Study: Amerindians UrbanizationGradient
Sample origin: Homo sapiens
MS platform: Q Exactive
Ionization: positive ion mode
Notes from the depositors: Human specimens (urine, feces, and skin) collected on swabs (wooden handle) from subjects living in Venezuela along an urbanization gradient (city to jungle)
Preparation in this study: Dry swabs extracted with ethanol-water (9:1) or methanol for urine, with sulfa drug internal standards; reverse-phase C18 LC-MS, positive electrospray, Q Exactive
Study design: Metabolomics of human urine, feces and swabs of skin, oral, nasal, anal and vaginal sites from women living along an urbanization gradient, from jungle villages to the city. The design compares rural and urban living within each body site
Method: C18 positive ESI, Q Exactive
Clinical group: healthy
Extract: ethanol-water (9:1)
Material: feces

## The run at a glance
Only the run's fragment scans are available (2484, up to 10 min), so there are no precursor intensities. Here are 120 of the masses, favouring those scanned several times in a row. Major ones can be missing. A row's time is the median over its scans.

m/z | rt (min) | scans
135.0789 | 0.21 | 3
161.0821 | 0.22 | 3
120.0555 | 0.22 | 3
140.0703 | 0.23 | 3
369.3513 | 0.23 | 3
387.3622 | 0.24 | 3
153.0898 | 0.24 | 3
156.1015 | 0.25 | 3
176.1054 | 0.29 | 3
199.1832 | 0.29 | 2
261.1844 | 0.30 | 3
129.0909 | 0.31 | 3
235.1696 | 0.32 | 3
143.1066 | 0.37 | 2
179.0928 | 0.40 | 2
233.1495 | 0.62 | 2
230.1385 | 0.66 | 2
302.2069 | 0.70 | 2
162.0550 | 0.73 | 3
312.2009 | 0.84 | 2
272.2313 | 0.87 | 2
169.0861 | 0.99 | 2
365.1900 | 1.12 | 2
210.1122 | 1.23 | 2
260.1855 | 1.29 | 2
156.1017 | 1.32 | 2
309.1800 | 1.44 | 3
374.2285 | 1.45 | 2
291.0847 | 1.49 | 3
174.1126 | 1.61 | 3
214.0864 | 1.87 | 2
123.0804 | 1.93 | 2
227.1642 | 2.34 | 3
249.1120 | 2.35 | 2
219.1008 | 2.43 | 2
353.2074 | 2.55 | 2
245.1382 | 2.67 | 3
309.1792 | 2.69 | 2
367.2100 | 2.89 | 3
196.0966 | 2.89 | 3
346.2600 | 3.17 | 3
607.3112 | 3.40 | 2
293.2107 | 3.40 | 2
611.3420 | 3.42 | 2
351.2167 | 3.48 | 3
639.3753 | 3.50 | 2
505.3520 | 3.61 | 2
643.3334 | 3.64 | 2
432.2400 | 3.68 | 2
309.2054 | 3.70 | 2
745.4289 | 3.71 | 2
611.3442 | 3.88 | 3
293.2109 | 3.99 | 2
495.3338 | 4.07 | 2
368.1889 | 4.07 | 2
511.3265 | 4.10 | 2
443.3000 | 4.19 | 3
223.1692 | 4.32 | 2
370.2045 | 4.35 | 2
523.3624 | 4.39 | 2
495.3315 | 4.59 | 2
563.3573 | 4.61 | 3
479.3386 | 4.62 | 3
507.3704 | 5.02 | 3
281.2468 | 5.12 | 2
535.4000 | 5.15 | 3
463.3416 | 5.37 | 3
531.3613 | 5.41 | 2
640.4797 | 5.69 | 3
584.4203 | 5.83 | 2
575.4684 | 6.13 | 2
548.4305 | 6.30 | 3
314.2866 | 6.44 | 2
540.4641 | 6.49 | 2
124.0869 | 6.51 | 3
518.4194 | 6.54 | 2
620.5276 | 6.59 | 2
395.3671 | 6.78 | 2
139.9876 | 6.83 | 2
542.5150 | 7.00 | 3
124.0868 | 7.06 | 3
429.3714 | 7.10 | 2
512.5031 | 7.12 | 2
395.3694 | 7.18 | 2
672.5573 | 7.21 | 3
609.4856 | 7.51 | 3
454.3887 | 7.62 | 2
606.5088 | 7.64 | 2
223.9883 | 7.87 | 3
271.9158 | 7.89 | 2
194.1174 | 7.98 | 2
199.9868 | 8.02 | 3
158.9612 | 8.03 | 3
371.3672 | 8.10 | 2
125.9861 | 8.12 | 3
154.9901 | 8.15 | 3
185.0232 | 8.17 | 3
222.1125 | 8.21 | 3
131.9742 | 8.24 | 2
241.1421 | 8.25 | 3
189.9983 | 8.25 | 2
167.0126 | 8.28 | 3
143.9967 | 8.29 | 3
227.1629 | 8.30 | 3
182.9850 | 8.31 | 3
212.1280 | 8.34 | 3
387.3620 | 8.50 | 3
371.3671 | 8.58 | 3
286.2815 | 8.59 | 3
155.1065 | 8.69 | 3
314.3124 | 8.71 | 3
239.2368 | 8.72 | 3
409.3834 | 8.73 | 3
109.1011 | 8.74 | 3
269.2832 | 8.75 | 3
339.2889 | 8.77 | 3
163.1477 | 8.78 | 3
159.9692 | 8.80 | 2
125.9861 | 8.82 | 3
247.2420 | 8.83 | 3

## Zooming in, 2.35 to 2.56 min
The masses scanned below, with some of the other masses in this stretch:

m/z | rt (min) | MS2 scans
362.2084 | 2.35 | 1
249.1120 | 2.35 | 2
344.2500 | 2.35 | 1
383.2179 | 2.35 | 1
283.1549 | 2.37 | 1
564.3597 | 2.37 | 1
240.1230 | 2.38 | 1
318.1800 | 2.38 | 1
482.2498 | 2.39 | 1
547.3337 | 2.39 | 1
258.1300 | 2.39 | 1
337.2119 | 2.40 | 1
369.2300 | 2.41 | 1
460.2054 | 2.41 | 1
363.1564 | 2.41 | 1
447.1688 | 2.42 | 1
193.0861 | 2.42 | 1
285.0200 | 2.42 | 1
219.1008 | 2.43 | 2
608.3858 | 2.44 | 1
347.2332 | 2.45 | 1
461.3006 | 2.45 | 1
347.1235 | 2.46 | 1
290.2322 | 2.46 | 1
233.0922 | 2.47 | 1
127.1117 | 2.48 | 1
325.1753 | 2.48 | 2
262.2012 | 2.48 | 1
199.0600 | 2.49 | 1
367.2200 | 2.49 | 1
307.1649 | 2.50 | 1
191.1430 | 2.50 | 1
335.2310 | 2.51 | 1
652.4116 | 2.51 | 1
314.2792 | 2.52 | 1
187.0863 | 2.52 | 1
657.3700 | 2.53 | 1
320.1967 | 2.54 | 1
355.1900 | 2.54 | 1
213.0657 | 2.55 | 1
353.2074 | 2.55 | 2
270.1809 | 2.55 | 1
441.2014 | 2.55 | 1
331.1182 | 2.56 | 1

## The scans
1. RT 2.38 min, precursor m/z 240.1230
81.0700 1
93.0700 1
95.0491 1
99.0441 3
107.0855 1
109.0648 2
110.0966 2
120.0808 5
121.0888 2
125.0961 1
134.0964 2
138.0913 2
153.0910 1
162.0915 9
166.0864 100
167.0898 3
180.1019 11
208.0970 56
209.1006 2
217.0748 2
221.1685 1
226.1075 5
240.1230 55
Likely formula C12H17NO4 ([M+H]+, ion C12H18NO4+).
Assigned peaks: 120.0808: C8H10N+ | 162.0915: C10H12NO+ (C2H6O3 lost) | 166.0864: C9H12NO2+ (C3H6O2 lost) | 180.1019: C10H14NO2+ (C2H4O2 lost) | 208.0970: C11H14NO3+ (CH4O lost) | 226.1075: C11H16NO4+ (CH2 lost) | 240.1230: precursor

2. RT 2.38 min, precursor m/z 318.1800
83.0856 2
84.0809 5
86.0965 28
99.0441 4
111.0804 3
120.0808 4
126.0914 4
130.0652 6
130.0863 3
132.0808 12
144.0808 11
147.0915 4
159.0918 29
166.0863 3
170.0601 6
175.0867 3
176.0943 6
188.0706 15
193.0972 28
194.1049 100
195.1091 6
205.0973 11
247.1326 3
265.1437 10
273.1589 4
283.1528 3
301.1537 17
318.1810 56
Tentative composition C17H24N3O3+.
Assigned peaks: 84.0809: C5H10N+ | 86.0965: C5H12N+ | 99.0441: C5H7O2+ | 126.0914: C7H12NO+ | 130.0652: C9H8N+ | 132.0808: C9H10N+ | 144.0808: C10H10N+ | 159.0918: C10H11N2+ | 170.0601: C11H8NO+ | 188.0706: C11H10NO2+ | 193.0972: C10H13N2O2+ | 194.1049: C10H14N2O2+• | 205.0973: C11H13N2O2+ | 273.1589: C16H21N2O2+ (CH3NO lost) | 301.1537: C17H21N2O3+ (NH3 lost) | 318.1810: precursor

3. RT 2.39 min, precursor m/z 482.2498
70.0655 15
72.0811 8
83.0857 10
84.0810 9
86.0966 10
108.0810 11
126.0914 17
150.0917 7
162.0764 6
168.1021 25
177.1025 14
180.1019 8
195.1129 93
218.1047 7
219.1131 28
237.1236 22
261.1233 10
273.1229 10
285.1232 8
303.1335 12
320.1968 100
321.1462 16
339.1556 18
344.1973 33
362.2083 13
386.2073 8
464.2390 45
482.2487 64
Mass differences fit H2O to 464.2390, C6H10O5 to 320.1968. Ranked ion formulas (unconfirmed): C23H36N3O8+, score 0.50. If right, neutral C23H35N3O8, [M+H]+. Under C23H36N3O8+: peaks explained: 464.2390 C23H34N3O7+, 386.2073 C21H28N3O4+, 362.2083 C19H28N3O4+, 344.1973 C19H26N3O3+, 339.1556 C16H23N2O6+, 320.1968 C17H26N3O3+, 303.1335 C16H19N2O4+, 273.1229 C15H17N2O3+, 261.1233 C14H17N2O3+, 237.1236 C12H17N2O3+, 219.1131 C12H15N2O2+, 195.1129 C10H15N2O2+, 180.1019 C10H14NO2+, 177.1025 C10H13N2O+, 168.1021 C9H14NO2+, 162.0764 C6H12NO4+, 150.0917 C9H12NO+, 126.0914 C7H12NO+, 108.0810 C7H10N+, 86.0966 C5H12N+, 84.0810 C5H10N+, 83.0857 C6H11+, 72.0811 C4H10N+, 70.0655 C4H8N+. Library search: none.

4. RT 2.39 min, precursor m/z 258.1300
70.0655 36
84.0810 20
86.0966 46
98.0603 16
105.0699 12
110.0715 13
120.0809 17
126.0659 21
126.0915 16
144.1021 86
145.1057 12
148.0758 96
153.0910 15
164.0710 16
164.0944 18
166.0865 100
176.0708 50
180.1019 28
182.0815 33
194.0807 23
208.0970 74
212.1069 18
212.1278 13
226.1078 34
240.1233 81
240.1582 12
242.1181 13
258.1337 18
By mass alone: 120.0809 C8H10N+, 105.0699 C8H9+, 86.0966 C5H12N+, 84.0810 C5H10N+, 70.0655 C4H8N+. Commonly read as 120.0809 (phenylalanine immonium), 86.0966 (leucine or isoleucine immonium), 84.0810 (lysine or pipecolate immonium), though other structures fit. Formula: undetermined. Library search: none.

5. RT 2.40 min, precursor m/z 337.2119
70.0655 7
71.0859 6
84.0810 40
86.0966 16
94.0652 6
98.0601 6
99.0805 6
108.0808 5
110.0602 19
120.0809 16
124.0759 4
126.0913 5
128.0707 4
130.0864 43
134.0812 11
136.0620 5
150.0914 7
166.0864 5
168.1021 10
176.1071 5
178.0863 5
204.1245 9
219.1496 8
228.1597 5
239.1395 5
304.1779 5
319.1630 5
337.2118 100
Tentative composition C18H29N2O4+. The call may need more than this one scan.
Assigned peaks: 70.0655: C4H8N+ | 71.0859: C5H11+ | 84.0810: C5H10N+ | 86.0966: C5H12N+ | 94.0652: C6H8N+ | 98.0601: C5H8NO+ | 99.0805: C6H11O+ | 108.0808: C7H10N+ | 110.0602: C6H8NO+ | 120.0809: C8H10N+ | 124.0759: C7H10NO+ | 126.0913: C7H12NO+ | 128.0707: C6H10NO2+ | 130.0864: C6H12NO2+ | 134.0812: C5H12NO3+ | 136.0620: C7H8N2O+• | 150.0914: C9H12NO+ | 166.0864: C9H12NO2+ | 168.1021: C9H14NO2+ | 176.1071: C11H14NO+ | 178.0863: C10H12NO2+ | 204.1245: C9H18NO4+ | 219.1496: C13H19N2O+ | 228.1597: C12H22NO3+ | 239.1395: C12H19N2O3+ (C6H10O lost) | 304.1779: C17H24N2O3+• | 337.2118: precursor

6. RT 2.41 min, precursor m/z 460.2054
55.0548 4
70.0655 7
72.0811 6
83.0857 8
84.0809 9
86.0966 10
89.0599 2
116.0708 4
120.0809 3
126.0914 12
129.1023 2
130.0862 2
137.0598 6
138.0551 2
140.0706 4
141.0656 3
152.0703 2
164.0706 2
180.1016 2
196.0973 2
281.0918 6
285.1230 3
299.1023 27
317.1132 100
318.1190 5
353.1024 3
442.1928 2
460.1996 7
By mass alone: 86.0966 C5H12N+, 84.0809 C5H10N+, 83.0857 C6H11+, 72.0811 C4H10N+, 70.0655 C4H8N+. Ranked ion formulas (unconfirmed): C21H31N3NaO7+, score 0.09; C23H30N3O7+, score 0.08. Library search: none.

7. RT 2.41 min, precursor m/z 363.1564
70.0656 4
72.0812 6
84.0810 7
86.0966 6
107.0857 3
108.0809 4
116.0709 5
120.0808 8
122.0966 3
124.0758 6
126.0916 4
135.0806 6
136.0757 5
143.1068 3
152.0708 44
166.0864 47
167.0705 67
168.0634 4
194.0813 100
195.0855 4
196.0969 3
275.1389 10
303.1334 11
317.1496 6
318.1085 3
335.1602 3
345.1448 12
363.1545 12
Likely formula C18H22N2O6 ([M+H]+, ion C18H23N2O6+).
Assigned peaks: 70.0656: C4H8N+ | 72.0812: C4H10N+ | 84.0810: C5H10N+ | 86.0966: C5H12N+ | 116.0709: C5H10NO2+ | 120.0808: C8H10N+ | 124.0758: C7H10NO+ | 135.0806: C9H11O+ | 136.0757: C8H10NO+ | 152.0708: C8H10NO2+ | 166.0864: C9H12NO2+ | 167.0705: C9H11O3+ | 194.0813: C10H12NO3+ | 275.1389: C15H19N2O3+ (C3H4O3 lost) | 303.1334: C16H19N2O4+ (C2H4O2 lost) | 317.1496: C17H21N2O4+ (CH2O2 lost) | 345.1448: C18H21N2O5+ (H2O lost) | 363.1545: precursor

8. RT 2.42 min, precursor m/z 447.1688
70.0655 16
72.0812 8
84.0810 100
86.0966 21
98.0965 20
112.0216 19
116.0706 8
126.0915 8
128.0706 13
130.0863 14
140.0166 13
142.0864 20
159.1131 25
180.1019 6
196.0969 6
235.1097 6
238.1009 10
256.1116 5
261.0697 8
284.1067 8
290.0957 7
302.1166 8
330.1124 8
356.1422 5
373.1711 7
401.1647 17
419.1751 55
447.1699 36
Mass differences fit CO to 419.1751, CH2O2 to 401.1647. By mass alone: 116.0706 C5H10NO2+, 98.0965 C6H12N+, 86.0966 C5H12N+, 84.0810 C5H10N+, 72.0812 C4H10N+, 70.0655 C4H8N+. Commonly read as 86.0966 (leucine or isoleucine immonium), 84.0810 (lysine or pipecolate immonium), 70.0655 (proline immonium), though other structures fit. Ranked ion formulas (unconfirmed): C21H27N4O5S+, score 0.19. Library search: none.

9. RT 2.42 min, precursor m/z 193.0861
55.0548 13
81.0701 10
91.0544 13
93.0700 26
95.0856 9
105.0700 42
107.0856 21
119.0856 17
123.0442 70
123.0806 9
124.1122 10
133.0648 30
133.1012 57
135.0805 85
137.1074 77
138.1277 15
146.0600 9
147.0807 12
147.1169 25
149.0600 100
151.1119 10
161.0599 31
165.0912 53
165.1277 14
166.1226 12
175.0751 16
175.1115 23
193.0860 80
The ion is C11H13O3+.
Assigned peaks: 55.0548: C4H7+ | 81.0701: C6H9+ | 91.0544: C7H7+ | 93.0700: C7H9+ | 95.0856: C7H11+ (C4H2O3 lost) | 105.0700: C8H9+ (C3H4O3 lost) | 107.0856: C8H11+ (C3H2O3 lost) | 119.0856: C9H11+ (C2H2O3 lost) | 123.0442: C7H7O2+ (C4H6O lost) | 123.0806: C8H11O+ (C3H2O2 lost) | 133.0648: C9H9O+ (C2H4O2 lost) | 135.0805: C9H11O+ (C2H2O2 lost) | 147.0807: C10H11O+ (CH2O2 lost) | 149.0600: C9H9O2+ (C2H4O lost) | 161.0599: C10H9O2+ (CH4O lost) | 165.0912: C10H13O2+ (CO lost) | 175.0751: C11H11O2+ (H2O lost) | 193.0860: precursor

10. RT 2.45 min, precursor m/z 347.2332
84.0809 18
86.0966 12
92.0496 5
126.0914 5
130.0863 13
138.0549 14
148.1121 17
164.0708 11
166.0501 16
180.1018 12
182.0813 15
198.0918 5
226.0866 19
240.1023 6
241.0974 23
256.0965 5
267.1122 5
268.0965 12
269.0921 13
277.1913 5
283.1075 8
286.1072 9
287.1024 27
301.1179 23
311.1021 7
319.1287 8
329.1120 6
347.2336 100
By mass alone: 148.1121 C10H14N+, 92.0496 C6H6N+, 86.0966 C5H12N+, 84.0809 C5H10N+. Commonly read as 86.0966 (leucine or isoleucine immonium), 84.0809 (lysine or pipecolate immonium), though other structures fit. Formula: undetermined. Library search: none.

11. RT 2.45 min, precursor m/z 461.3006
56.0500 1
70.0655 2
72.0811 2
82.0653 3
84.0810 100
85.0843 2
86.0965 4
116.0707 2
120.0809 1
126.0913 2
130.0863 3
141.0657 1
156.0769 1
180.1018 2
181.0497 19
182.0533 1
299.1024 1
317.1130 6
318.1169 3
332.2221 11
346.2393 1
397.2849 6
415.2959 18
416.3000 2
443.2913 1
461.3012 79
Tentative composition C26H41N2O5+. A better scan would help confirm this.
Assigned peaks: 84.0810: C5H10N+ | 181.0497: C9H9O4+ | 332.2221: C20H30NO3+ | 397.2849: C25H37N2O2+ (CH2O2 + H2O lost) | 415.2959: C25H39N2O3+ (CH2O2 lost) | 461.3012: precursor

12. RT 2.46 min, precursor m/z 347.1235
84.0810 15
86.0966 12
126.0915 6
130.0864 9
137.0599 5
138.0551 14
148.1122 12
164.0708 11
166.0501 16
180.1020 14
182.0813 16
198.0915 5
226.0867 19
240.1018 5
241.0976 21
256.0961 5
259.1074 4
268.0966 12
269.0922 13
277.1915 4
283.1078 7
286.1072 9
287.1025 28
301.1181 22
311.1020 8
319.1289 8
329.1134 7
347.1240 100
Likely formula C17H18N2O6 ([M+H]+, ion C17H19N2O6+).
Structure candidates for C17H18N2O6 [M+H]+, most likely first: 0.24 Miraxanthin V, O=C(O)C1=CC(=CC=NCCc2ccc(O)c(O)c2)CC(C(=O)O)N1 | 0.18 O=Cc1cc(CCC(=O)O)c(Cc2[nH]c(C=O)cc2CCC(=O)O)[nH]1 | 0.58 not listed
Assigned peaks: 84.0810: C5H10N+ | 86.0966: C5H12N+ | 126.0915: C7H12NO+ | 130.0864: C6H12NO2+ | 137.0599: C8H9O2+ | 138.0551: C7H8NO2+ | 148.1122: C10H14N+ | 164.0708: C9H10NO2+ | 166.0501: C8H8NO3+ | 180.1020: C10H14NO2+ | 182.0813: C9H12NO3+ | 198.0915: C13H12NO+ | 226.0867: C14H12NO2+ | 240.1018: C15H14NO2+ | 241.0976: C14H13N2O2+ | 256.0961: C15H14NO3+ (C2H5NO3 lost) | 259.1074: C14H15N2O3+ (C3H4O3 lost) | 268.0966: C16H14NO3+ (CH5NO3 lost) | 269.0922: C15H13N2O3+ (C2H6O3 lost) | 283.1078: C16H15N2O3+ (CH2O2 + H2O lost) | 286.1072: C16H16NO4+ (CH3NO2 lost) | 287.1025: C15H15N2O4+ (C2H4O2 lost) | 301.1181: C16H17N2O4+ (CH2O2 lost) | 311.1020: C17H15N2O4+ (2 H2O lost) | 319.1289: C16H19N2O5+ (CO lost) | 329.1134: C17H17N2O5+ (H2O lost) | 347.1240: precursor

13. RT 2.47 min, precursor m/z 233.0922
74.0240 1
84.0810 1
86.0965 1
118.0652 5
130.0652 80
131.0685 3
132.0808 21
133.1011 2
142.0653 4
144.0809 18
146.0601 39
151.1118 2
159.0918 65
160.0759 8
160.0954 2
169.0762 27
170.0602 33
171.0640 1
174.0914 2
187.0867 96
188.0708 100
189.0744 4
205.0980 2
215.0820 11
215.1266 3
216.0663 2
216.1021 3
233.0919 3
Tentatively O=CNC(Cc1c[nH]c2ccccc12)C(=O)O (C12H12N2O3, [M+H]+). Likely class: Carboxylic acids and derivatives.
Structure candidates for C12H12N2O3 [M+H]+, most likely first: 0.54 O=CNC(Cc1c[nH]c2ccccc12)C(=O)O | 0.46 not listed
Assigned peaks: 118.0652: C8H8N+ | 130.0652: C9H8N+ | 132.0808: C9H10N+ | 144.0809: C10H10N+ (C2H3NO3 lost) | 146.0601: C9H8NO+ (C3H5NO2 lost) | 159.0918: C10H11N2+ (C2H2O3 lost) | 160.0759: C10H10NO+ (C2H3NO2 lost) | 169.0762: C11H9N2+ (CH2O2 + H2O lost) | 170.0602: C11H8NO+ (CH5NO2 lost) | 187.0867: C11H11N2O+ (CH2O2 lost) | 188.0708: C11H10NO2+ (CH3NO lost) | 215.0820: C12H11N2O2+ (H2O lost) | 233.0919: precursor

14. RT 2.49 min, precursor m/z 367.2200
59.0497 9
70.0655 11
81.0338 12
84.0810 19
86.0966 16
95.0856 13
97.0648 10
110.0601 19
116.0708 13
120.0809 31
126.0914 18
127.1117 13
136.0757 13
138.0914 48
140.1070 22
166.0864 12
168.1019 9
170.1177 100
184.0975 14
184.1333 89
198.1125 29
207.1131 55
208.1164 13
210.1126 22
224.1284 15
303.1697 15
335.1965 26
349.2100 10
By mass alone: 120.0809 C8H10N+, 116.0708 C5H10NO2+, 95.0856 C7H11+, 86.0966 C5H12N+, 84.0810 C5H10N+, 70.0655 C4H8N+, 59.0497 C3H7O+. Commonly read as 120.0809 (phenylalanine immonium), 86.0966 (leucine or isoleucine immonium), 84.0810 (lysine or pipecolate immonium), though other structures fit. Ranked ion formulas (unconfirmed): C19H31N2O5+, score 0.41. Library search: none.

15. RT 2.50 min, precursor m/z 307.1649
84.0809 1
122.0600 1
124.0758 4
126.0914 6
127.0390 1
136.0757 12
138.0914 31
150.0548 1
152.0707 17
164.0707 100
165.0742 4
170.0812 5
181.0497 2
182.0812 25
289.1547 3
The ion is C16H23N2O4+.
Assigned peaks: 124.0758: C7H10NO+ | 126.0914: C7H12NO+ | 136.0757: C8H10NO+ | 138.0914: C8H12NO+ | 152.0707: C8H10NO2+ | 164.0707: C9H10NO2+ | 170.0812: C8H12NO3+ | 182.0812: C9H12NO3+

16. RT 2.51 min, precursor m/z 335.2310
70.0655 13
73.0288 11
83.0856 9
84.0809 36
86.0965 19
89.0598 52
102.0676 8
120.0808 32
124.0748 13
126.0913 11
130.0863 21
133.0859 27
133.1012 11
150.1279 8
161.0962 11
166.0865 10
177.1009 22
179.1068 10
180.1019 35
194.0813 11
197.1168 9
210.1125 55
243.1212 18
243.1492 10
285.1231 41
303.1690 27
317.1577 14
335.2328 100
By mass alone: 150.1279 C10H16N+, 120.0808 C8H10N+, 89.0598 C4H9O2+, 86.0965 C5H12N+, 84.0809 C5H10N+, 83.0856 C6H11+, 73.0288 C3H5O2+, 70.0655 C4H8N+. Commonly read as 120.0808 (phenylalanine immonium), 89.0598 (polyethylene glycol unit), 86.0965 (leucine or isoleucine immonium), though other structures fit. Formula: undetermined. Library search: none.

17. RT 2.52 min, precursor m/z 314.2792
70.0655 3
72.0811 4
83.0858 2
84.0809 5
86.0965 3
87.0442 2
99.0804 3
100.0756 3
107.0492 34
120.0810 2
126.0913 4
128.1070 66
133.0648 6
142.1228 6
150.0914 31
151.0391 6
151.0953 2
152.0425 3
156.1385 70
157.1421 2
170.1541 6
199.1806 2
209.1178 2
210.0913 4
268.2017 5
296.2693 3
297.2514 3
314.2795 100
Tentative composition C17H36N3O2+.
Assigned peaks: 70.0655: C4H8N+ | 72.0811: C4H10N+ | 84.0809: C5H10N+ | 99.0804: C6H11O+ | 107.0492: C7H7O+ | 126.0913: C7H12NO+ | 128.1070: C7H14NO+ | 133.0648: C9H9O+ | 142.1228: C8H16NO+ | 150.0914: C9H12NO+ | 156.1385: C9H18NO+ | 170.1541: C10H20NO+ | 314.2795: precursor

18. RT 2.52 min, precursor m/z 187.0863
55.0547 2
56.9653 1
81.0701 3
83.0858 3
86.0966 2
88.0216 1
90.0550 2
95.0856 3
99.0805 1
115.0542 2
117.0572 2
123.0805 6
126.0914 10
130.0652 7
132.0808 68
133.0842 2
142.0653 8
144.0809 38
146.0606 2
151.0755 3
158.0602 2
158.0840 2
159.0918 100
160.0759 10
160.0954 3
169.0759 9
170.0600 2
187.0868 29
The ion is C11H11N2O+. Likely class: Indoles and derivatives. May be an in-source fragment.
Assigned peaks: 130.0652: C9H8N+ (C2H3NO lost) | 132.0808: C9H10N+ (C2HNO lost) | 142.0653: C10H8N+ (CH3NO lost) | 144.0809: C10H10N+ (HNCO lost) | 159.0918: C10H11N2+ (CO lost) | 160.0759: C10H10NO+ (HCN lost) | 169.0759: C11H9N2+ (H2O lost) | 187.0868: precursor

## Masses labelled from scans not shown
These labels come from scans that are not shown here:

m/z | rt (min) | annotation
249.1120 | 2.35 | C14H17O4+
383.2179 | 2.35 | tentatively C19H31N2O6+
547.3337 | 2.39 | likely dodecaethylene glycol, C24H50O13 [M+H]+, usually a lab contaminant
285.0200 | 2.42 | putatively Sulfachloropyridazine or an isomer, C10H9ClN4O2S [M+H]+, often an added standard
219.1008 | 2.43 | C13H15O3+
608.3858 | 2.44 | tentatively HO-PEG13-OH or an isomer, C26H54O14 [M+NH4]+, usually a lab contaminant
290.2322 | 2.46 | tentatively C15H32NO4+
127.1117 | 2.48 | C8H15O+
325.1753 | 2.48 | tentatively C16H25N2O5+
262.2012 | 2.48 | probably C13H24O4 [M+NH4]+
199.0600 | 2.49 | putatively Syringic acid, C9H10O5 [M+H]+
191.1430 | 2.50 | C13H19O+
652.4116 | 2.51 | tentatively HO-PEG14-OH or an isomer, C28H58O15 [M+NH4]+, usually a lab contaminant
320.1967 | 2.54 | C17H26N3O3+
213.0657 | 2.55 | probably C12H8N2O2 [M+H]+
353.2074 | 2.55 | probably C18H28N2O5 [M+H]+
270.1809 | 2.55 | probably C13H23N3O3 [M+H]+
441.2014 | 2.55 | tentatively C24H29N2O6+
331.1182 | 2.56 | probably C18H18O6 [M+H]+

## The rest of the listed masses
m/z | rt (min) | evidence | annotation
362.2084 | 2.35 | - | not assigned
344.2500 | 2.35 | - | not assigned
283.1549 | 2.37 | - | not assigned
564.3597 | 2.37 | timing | probably [M+NH4]+ of the molecule that gives 547.3337 (likely dodecaethylene glycol), usually a lab contaminant
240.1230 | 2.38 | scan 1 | probably C12H17NO4 [M+H]+
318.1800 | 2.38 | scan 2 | tentatively C17H24N3O3+
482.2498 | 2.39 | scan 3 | not assigned
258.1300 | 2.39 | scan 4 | not assigned
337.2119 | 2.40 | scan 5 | tentatively C18H29N2O4+
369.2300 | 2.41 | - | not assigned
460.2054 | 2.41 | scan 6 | not assigned
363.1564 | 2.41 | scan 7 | probably C18H22N2O6 [M+H]+
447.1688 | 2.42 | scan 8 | not assigned
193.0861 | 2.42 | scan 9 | C11H13O3+
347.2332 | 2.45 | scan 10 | not assigned
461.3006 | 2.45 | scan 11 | tentatively C26H41N2O5+
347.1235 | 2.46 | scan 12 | probably C17H18N2O6 [M+H]+
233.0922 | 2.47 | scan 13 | tentatively O=CNC(Cc1c[nH]c2ccccc12)C(=O)O, C12H12N2O3 [M+H]+
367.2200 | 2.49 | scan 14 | not assigned
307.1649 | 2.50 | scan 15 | C16H23N2O4+
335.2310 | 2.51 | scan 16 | not assigned
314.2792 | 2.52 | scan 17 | tentatively C17H36N3O2+
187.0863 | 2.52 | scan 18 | C11H11N2O+
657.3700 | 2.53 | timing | probably [M+Na]+ of the molecule that gives 652.4116 (tentatively HO-PEG14-OH or an isomer), usually a lab contaminant
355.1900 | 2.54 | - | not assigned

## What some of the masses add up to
- At 2.39 min, 2 masses probably come from one molecule, likely dodecaethylene glycol (C24H50O13), usually a lab contaminant: 547.3337 [M+H]+ and 564.3597 [M+NH4]+.
- At 2.51 min, 2 masses probably come from one molecule, tentatively HO-PEG14-OH or an isomer (C28H58O15), usually a lab contaminant: 652.4116 [M+NH4]+ and 657.3700 [M+Na]+.